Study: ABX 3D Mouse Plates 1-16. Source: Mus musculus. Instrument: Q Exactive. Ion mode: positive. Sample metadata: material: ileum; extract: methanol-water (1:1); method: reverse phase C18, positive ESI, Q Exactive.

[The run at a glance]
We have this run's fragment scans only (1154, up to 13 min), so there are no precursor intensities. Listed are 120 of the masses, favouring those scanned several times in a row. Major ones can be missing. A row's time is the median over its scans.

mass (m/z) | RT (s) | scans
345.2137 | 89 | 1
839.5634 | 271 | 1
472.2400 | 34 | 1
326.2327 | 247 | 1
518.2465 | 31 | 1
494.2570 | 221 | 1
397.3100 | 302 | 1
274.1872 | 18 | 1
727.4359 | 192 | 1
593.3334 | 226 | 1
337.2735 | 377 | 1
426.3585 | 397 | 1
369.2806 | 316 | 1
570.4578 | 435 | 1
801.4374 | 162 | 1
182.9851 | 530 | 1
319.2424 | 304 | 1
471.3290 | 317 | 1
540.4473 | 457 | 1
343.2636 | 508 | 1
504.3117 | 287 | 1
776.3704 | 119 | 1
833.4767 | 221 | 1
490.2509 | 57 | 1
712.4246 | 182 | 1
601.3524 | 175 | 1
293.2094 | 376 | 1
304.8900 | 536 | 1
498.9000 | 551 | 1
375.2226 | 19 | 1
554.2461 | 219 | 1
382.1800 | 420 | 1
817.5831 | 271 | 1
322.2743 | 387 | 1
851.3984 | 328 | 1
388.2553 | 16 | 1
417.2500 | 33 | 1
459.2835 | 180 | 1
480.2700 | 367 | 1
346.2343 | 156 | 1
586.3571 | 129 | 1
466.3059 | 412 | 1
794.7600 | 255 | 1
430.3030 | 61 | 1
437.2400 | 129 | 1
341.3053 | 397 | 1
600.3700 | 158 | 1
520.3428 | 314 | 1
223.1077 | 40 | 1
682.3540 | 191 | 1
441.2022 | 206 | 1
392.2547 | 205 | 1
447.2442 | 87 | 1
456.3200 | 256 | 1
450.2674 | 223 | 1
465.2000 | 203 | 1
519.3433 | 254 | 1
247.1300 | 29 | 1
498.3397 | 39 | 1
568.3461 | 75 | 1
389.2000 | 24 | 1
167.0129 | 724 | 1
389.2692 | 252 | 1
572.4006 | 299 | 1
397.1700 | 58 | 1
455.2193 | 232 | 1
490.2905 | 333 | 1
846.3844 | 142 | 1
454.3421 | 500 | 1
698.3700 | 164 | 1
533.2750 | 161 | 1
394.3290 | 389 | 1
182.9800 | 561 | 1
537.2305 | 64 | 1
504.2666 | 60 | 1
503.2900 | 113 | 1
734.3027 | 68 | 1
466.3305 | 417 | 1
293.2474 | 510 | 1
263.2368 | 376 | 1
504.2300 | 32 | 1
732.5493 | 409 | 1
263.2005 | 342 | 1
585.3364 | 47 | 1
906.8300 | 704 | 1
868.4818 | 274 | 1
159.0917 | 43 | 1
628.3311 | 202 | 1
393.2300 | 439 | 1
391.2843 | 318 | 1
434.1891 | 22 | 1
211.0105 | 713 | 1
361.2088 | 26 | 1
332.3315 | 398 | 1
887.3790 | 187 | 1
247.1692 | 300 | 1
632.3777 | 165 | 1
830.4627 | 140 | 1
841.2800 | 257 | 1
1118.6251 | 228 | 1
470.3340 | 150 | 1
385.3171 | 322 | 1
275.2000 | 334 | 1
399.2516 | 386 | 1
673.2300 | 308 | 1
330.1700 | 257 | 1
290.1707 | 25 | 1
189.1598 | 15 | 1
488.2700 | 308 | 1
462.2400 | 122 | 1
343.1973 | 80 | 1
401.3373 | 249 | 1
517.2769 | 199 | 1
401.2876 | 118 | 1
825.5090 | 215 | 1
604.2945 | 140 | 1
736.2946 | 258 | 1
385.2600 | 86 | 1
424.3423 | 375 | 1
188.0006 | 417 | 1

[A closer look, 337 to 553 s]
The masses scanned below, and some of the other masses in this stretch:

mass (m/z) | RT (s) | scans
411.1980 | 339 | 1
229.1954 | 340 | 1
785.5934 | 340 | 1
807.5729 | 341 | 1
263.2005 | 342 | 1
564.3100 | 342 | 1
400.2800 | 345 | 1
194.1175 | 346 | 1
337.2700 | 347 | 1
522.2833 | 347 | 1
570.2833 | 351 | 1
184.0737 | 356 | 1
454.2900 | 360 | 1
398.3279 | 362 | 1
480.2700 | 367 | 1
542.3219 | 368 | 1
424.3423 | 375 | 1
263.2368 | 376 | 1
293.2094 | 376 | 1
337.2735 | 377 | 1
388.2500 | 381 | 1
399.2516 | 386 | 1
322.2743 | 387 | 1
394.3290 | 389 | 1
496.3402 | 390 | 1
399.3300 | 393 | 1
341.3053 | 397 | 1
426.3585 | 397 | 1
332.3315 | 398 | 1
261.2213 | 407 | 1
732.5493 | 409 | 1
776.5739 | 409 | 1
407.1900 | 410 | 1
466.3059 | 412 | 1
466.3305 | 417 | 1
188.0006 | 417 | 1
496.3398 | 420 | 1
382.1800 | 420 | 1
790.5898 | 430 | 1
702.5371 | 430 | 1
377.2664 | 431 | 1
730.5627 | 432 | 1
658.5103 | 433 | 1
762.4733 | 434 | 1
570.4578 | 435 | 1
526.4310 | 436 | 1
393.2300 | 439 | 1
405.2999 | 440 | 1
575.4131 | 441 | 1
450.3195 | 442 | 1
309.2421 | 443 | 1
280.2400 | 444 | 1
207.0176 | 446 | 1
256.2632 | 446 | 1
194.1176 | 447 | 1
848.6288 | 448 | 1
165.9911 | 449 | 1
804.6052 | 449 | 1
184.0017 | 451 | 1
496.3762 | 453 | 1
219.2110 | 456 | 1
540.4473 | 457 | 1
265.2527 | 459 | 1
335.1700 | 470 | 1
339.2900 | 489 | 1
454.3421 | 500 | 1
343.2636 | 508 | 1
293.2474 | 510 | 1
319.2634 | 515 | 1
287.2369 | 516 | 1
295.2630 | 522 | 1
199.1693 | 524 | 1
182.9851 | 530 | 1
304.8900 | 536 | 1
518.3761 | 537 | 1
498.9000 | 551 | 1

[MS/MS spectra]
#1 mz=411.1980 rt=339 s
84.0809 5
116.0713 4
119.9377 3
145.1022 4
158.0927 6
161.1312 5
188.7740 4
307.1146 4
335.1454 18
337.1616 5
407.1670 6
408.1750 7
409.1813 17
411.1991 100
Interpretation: Fragments with one fitting formula: 158.0927 C6H12N3O2+, 116.0713 C5H10NO2+, 84.0809 C5H10N+.

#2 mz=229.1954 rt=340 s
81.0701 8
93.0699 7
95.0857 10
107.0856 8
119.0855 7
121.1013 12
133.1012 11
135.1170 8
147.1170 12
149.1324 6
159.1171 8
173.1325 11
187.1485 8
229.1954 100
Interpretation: Mass differences fit C3H6 to 187.1485, C4H8 to 173.1325. Fragments with one fitting formula: 173.1325 C13H17+, 159.1171 C12H15+, 149.1324 C11H17+, 147.1170 C11H15+, 135.1170 C10H15+, 133.1012 C10H13+, 121.1013 C9H13+, 119.0855 C9H11+, 107.0856 C8H11+, 95.0857 C7H11+, 93.0699 C7H9+, 81.0701 C6H9+.

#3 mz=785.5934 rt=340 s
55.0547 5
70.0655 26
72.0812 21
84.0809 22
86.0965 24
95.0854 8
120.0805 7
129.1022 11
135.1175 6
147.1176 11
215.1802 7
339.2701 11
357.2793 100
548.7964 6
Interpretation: Fragments with one fitting formula: 147.1176 C11H15+, 135.1175 C10H15+, 120.0805 C8H10N+, 95.0854 C7H11+, 86.0965 C5H12N+, 84.0809 C5H10N+, 72.0812 C4H10N+, 70.0655 C4H8N+, 55.0547 C4H7+.

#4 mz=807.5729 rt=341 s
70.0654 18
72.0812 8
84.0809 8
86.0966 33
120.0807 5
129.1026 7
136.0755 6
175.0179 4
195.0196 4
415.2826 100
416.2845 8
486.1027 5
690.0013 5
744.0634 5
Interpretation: Fragments with one fitting formula: 86.0966 C5H12N+, 84.0809 C5H10N+, 72.0812 C4H10N+, 70.0654 C4H8N+.

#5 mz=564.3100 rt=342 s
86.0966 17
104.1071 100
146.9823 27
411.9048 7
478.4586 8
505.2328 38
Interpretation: Fragments with one fitting formula: 104.1071 C5H14NO+, 86.0966 C5H12N+.

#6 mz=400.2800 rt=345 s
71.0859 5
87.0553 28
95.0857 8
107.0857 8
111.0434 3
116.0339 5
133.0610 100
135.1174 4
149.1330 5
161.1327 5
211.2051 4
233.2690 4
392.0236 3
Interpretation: Tentatively CCCCCCCCCCCCCC(=O)NCC(=O)NC(CC(N)=O)C(=O)O or a related isomer (C20H37N3O5, [M+H]+). Confidence 0.52. Likely class: Carboxylic acids and derivatives.
Assigned peaks:
71.0859 = C5H11+
87.0553 = C3H7N2O+
95.0857 = C7H11+
107.0857 = C8H11+
116.0339 = C4H6NO3+
133.0610 = C4H9N2O3+
135.1174 = C10H15+
149.1330 = C11H17+
161.1327 = C12H17+
211.2051 = C14H27O+
Ranked candidates for C20H37N3O5 [M+H]+:
42% CCCCCCCCCCCCCC(=O)NCC(=O)NC(CC(N)=O)C(=O)O
58% something else

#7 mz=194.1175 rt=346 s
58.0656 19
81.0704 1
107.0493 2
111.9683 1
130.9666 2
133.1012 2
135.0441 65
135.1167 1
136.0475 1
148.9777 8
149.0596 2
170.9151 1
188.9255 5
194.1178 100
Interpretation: [M]+ of C11H16NO2; best candidate, uncertain: (4-carboxyphenyl)methyl-trimethylazanium, C[N+](C)(C)Cc1ccc(C(=O)O)cc1. Confidence 0.56.
Assigned peaks:
58.0656 = C3H8N+
135.0441 = C8H7O2+ loss of C3H9N
194.1178 = C11H16NO2+ (precursor)
Ranked candidates for C11H16NO2 [M]+:
56% (4-carboxyphenyl)methyl-trimethylazanium, C[N+](C)(C)Cc1ccc(C(=O)O)cc1
6% (3-carboxyphenyl)methyl-trimethylazanium, C[N+](C)(C)Cc1cccc(C(=O)O)c1
38% something else

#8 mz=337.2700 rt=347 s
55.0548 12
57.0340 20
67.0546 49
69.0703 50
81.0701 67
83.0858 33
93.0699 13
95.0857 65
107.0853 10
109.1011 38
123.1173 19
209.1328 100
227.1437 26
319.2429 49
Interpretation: Fragments with one fitting formula: 123.1173 C9H15+, 109.1011 C8H13+, 107.0853 C8H11+, 95.0857 C7H11+, 93.0699 C7H9+, 83.0858 C6H11+, 81.0701 C6H9+, 69.0703 C5H9+, 67.0546 C5H7+, 57.0340 C3H5O+, 55.0548 C4H7+.

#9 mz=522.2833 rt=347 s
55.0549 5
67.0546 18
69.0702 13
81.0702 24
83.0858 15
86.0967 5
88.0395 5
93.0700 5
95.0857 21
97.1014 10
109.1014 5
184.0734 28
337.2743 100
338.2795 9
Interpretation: A weak lead: LPS 18:2, C24H44NO9P, [M+H]+. Confidence 0.52.
Assigned peaks:
55.0549 = C4H7+
67.0546 = C5H7+
69.0702 = C5H9+
81.0702 = C6H9+
83.0858 = C6H11+
86.0967 = C5H12N+
88.0395 = C3H6NO2+
93.0700 = C7H9+
95.0857 = C7H11+
97.1014 = C7H13+
109.1014 = C8H13+
184.0734 = C5H15NO4P+
337.2743 = C21H37O3+

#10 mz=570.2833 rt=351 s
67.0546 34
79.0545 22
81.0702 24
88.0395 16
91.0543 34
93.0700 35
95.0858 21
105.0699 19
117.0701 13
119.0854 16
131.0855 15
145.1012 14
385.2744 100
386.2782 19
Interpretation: Likely the lipid LPS 22:6 (C28H44NO9P, [M+H]+). Confidence 0.87.
Assigned peaks:
67.0546 = C5H7+
79.0545 = C6H7+
81.0702 = C6H9+
88.0395 = C3H6NO2+
91.0543 = C7H7+
93.0700 = C7H9+
95.0858 = C7H11+
105.0699 = C8H9+
117.0701 = C9H9+
119.0854 = C9H11+
131.0855 = C10H11+
145.1012 = C11H13+
385.2744 = C25H37O3+

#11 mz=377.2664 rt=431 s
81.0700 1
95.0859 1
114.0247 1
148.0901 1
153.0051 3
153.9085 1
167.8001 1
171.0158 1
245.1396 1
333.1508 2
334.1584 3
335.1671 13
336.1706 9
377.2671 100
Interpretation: Ion formula C21H38NaO4+; adduct and structure open. Another ion of the same compound would help confirm this.

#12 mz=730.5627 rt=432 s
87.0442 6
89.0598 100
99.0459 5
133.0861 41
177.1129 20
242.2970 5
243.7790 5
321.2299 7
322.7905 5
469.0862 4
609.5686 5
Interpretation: Fragments with one fitting formula: 133.0861 C6H13O3+, 89.0598 C4H9O2+, 87.0442 C4H7O2+.

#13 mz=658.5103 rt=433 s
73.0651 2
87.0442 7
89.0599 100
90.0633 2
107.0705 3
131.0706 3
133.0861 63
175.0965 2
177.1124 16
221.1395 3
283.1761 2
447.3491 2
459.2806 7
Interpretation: Ion C33H72NO11+, likely [M+NH4]+ of C33H68O11; structure open. Confidence 0.78. Likely class: Organooxygen compounds.
Assigned peaks:
87.0442 = C4H7O2+
89.0599 = C4H9O2+
133.0861 = C6H13O3+
177.1124 = C8H17O4+
459.2806 = C20H43O11+
Ranked candidates for C33H68O11 [M+NH4]+:
23% C13-Alcohol-10-ethoxylate, CCCCCCCCCCCCCOCCOCCOCCOCCOCCOCCOCCOCCOCCOCCO
20% CCCCCCCCCCCC(C)OCCOCCOCCOCCOCCOCCOCCOCCOCCOCCO
5% CC(C)CCCCCCCCCCOCCOCCOCCOCCOCCOCCOCCOCCOCCOCCO
52% something else

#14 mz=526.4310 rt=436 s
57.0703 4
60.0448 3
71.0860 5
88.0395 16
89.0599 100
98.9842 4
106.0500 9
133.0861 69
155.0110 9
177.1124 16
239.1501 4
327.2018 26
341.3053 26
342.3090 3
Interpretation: Ion C27H60NO8+, likely [M+NH4]+ of C27H56O8; structure open. Confidence 0.80.
Assigned peaks:
71.0860 = C5H11+
327.2018 = C14H31O8+
Ranked candidates for C27H56O8 [M+NH4]+:
22% CCCCCCCCCCCCCOCCOCCOCCOCCOCCOCCOCCO
6% CCCCCCCCCCCC(C)OCCOCCOCCOCCOCCOCCOCCO (in silico)
4% CC(C)CCCCCCCCCCOCCOCCOCCOCCOCCOCCOCCO
68% something else

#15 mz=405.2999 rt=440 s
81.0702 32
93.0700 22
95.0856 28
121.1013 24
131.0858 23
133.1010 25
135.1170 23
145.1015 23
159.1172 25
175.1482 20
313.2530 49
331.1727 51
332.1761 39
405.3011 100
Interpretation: Ion formula C25H41O4+; adduct and structure open. Confidence 1.00. Likely class: Glycerolipids.
Assigned peaks:
81.0702 = C6H9+
93.0700 = C7H9+
95.0856 = C7H11+
121.1013 = C9H13+
131.0858 = C10H11+
133.1010 = C10H13+
135.1170 = C10H15+
145.1015 = C11H13+
159.1172 = C12H15+
175.1482 = C13H19+
313.2530 = C22H33O+ loss of C3H8O3
405.3011 = C25H41O4+ (precursor)

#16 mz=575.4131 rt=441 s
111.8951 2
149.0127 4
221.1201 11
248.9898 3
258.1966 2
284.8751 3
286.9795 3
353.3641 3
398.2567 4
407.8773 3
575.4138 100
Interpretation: Ion formula C29H60NaO9+; adduct and structure open. Another ion of the same compound would help confirm this.

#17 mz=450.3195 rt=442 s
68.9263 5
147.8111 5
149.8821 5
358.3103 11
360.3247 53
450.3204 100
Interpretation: Best ion formula, uncertain: C24H45NNaO5+. Confidence 0.71.
Assigned peaks:
358.3103 = C24H40NO+
360.3247 = C22H43NNaO+ loss of C2H2O4
450.3204 = C24H45NNaO5+ (precursor)

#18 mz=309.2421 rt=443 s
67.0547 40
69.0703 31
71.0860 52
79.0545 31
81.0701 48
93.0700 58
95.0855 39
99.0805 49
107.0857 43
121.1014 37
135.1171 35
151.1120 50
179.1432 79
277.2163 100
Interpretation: A weak lead: FA 18:3;O methyl ester, C19H32O3, [M+H]+. Confidence 0.64.
Assigned peaks:
67.0547 = C5H7+
69.0703 = C5H9+
71.0860 = C5H11+
79.0545 = C6H7+
81.0701 = C6H9+
93.0700 = C7H9+
95.0855 = C7H11+
99.0805 = C6H11O+
107.0857 = C8H11+
121.1014 = C9H13+
135.1171 = C10H15+
151.1120 = C10H15O+
179.1432 = C12H19O+
277.2163 = C18H29O2+ loss of CH4O

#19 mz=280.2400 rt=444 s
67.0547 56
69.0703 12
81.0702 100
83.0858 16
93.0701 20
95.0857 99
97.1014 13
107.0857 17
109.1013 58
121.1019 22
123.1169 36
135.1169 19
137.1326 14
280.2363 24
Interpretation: Fragments with one fitting formula: 137.1326 C10H17+, 135.1169 C10H15+, 123.1169 C9H15+, 121.1019 C9H13+, 109.1013 C8H13+, 107.0857 C8H11+, 97.1014 C7H13+, 95.0857 C7H11+, 93.0701 C7H9+, 83.0858 C6H11+, 81.0702 C6H9+, 69.0703 C5H9+, 67.0547 C5H7+.

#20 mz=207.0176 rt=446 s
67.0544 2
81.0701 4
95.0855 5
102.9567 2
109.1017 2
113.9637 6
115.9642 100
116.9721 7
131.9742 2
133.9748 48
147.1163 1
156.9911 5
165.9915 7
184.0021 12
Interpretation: Likely inorganic or metal-containing ion. Confidence 0.80.

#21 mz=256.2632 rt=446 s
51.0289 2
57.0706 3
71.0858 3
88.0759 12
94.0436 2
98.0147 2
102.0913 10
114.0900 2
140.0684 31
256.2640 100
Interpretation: Ion C16H34NO+, likely [M+H]+ of C16H33NO; structure open.

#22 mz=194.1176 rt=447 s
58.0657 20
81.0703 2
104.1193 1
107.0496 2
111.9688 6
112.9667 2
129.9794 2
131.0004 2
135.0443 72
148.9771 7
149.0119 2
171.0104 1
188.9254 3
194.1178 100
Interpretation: Ion C11H16NO2+, likely [M+H]+ of C11H15NO2; structure open. This scan alone may not settle the call. Confidence 0.76.
Assigned peaks:
58.0657 = C3H8N+
135.0443 = C8H7O2+ loss of C3H9N
194.1178 = C11H16NO2+ (precursor)
Ranked candidates for C11H15NO2 [M+H]+:
4% 1,3-Benzodioxolylbutanamine, CCC(N)Cc1ccc2c(c1)OCO2
4% CNC(C)Cc1cccc(C(=O)O)c1 (in silico)
3% Butyl 4-aminobenzoate, CCCCOC(=O)c1ccc(N)cc1
89% something else

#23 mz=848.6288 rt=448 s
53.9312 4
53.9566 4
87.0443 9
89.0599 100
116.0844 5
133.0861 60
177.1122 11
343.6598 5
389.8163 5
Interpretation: Ion C42H90NO15+, likely [M+NH4]+ of C42H86O15; structure open. Confidence 0.77. Likely class: Organooxygen compounds.
Assigned peaks:
87.0443 = C4H7O2+
89.0599 = C4H9O2+
133.0861 = C6H13O3+
177.1122 = C8H17O4+
Ranked candidates for C42H86O15 [M+NH4]+:
47% CCCCCCCCCCCCCCOCCOCCOCCOCCOCCOCCOCCOCCOCCOCCOCCOCCOCCOCCO
53% something else

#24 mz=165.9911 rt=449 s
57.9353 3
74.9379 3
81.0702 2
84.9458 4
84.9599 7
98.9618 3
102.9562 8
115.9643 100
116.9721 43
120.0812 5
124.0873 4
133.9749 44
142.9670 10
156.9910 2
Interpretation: Likely inorganic or metal-containing ion. Confidence 0.80.

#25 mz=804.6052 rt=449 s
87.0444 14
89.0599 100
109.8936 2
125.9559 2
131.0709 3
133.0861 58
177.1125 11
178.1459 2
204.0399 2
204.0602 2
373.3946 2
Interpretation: Fragments with one fitting formula: 133.0861 C6H13O3+, 89.0599 C4H9O2+, 87.0444 C4H7O2+.

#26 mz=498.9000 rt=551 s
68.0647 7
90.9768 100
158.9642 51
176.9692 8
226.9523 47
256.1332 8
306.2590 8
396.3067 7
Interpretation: Likely salt cluster ion. Confidence 0.96.

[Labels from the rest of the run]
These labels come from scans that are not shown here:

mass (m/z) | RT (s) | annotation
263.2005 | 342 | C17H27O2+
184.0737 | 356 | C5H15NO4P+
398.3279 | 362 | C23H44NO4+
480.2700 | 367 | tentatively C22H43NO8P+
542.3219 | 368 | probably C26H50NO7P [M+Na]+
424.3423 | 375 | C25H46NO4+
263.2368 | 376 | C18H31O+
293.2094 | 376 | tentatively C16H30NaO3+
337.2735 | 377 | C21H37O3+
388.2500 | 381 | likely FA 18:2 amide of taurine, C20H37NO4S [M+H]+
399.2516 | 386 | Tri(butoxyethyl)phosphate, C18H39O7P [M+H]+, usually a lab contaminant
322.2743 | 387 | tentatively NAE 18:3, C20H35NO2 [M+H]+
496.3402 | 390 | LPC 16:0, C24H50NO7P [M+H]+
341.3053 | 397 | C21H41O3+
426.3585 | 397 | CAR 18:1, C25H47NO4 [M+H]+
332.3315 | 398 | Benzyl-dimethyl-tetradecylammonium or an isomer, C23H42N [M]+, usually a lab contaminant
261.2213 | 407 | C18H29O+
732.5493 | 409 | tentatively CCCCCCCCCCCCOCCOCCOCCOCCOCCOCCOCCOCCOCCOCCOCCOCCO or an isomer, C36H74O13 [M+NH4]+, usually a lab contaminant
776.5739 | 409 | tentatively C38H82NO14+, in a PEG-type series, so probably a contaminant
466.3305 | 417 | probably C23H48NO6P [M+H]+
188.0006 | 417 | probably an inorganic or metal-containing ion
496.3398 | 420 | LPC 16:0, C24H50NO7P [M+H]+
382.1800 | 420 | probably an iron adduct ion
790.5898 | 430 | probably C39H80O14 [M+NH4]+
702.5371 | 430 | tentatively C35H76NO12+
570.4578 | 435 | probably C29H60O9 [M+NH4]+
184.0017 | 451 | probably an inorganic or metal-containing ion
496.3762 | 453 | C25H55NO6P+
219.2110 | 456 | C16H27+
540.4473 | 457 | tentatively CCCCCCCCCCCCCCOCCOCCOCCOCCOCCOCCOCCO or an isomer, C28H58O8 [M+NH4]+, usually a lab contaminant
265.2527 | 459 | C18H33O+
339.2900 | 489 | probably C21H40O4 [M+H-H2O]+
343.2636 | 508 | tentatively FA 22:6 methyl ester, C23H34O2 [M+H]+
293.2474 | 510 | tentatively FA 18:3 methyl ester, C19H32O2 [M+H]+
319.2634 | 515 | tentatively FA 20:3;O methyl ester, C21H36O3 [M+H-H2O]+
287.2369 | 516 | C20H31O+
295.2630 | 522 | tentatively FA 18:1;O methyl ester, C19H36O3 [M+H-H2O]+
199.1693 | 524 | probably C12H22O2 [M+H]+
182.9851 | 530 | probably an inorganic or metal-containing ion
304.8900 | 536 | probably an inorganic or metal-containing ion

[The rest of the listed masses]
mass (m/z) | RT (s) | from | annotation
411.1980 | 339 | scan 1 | no label
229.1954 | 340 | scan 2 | no label
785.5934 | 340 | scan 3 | no label
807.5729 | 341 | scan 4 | no label
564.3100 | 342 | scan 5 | no label
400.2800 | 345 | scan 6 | tentatively CCCCCCCCCCCCCC(=O)NCC(=O)NC(CC(N)=O)C(=O)O or an isomer, C20H37N3O5 [M+H]+
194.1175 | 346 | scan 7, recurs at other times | tentatively (4-carboxyphenyl)methyl-trimethylazanium, C11H16NO2 [M]+, usually a lab contaminant (perhaps background, or a peak's tail)
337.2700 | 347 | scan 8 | no label
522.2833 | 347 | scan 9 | tentatively LPS 18:2, C24H44NO9P [M+H]+
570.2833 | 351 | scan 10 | likely LPS 22:6, C28H44NO9P [M+H]+
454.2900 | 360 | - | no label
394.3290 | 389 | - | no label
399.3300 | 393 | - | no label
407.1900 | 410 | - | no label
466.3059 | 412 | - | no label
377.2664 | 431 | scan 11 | probably C21H38NaO4+
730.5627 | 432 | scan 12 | no label
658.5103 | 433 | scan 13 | probably C33H68O11 [M+NH4]+
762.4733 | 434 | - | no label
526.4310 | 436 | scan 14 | probably C27H56O8 [M+NH4]+
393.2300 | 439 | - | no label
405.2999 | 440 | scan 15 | C25H41O4+
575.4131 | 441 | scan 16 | probably C29H60NaO9+
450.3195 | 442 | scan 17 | tentatively C24H45NNaO5+
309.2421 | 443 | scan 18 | tentatively FA 18:3;O methyl ester, C19H32O3 [M+H]+
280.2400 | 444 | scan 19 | no label
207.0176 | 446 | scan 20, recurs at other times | probably an inorganic or metal-containing ion (perhaps background, or a peak's tail)
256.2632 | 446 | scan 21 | probably C16H33NO [M+H]+
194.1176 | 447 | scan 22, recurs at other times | probably C11H15NO2 [M+H]+ (perhaps background, or a peak's tail)
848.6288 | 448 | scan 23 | probably C42H86O15 [M+NH4]+, in a PEG-type series, so probably a contaminant
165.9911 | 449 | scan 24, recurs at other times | probably an inorganic or metal-containing ion (perhaps background, or a peak's tail)
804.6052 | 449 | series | likely a PEG-type polymer or detergent, one of a series with steps of C2H4O
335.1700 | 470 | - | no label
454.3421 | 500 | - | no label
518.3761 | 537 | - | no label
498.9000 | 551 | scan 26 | probably a salt cluster ion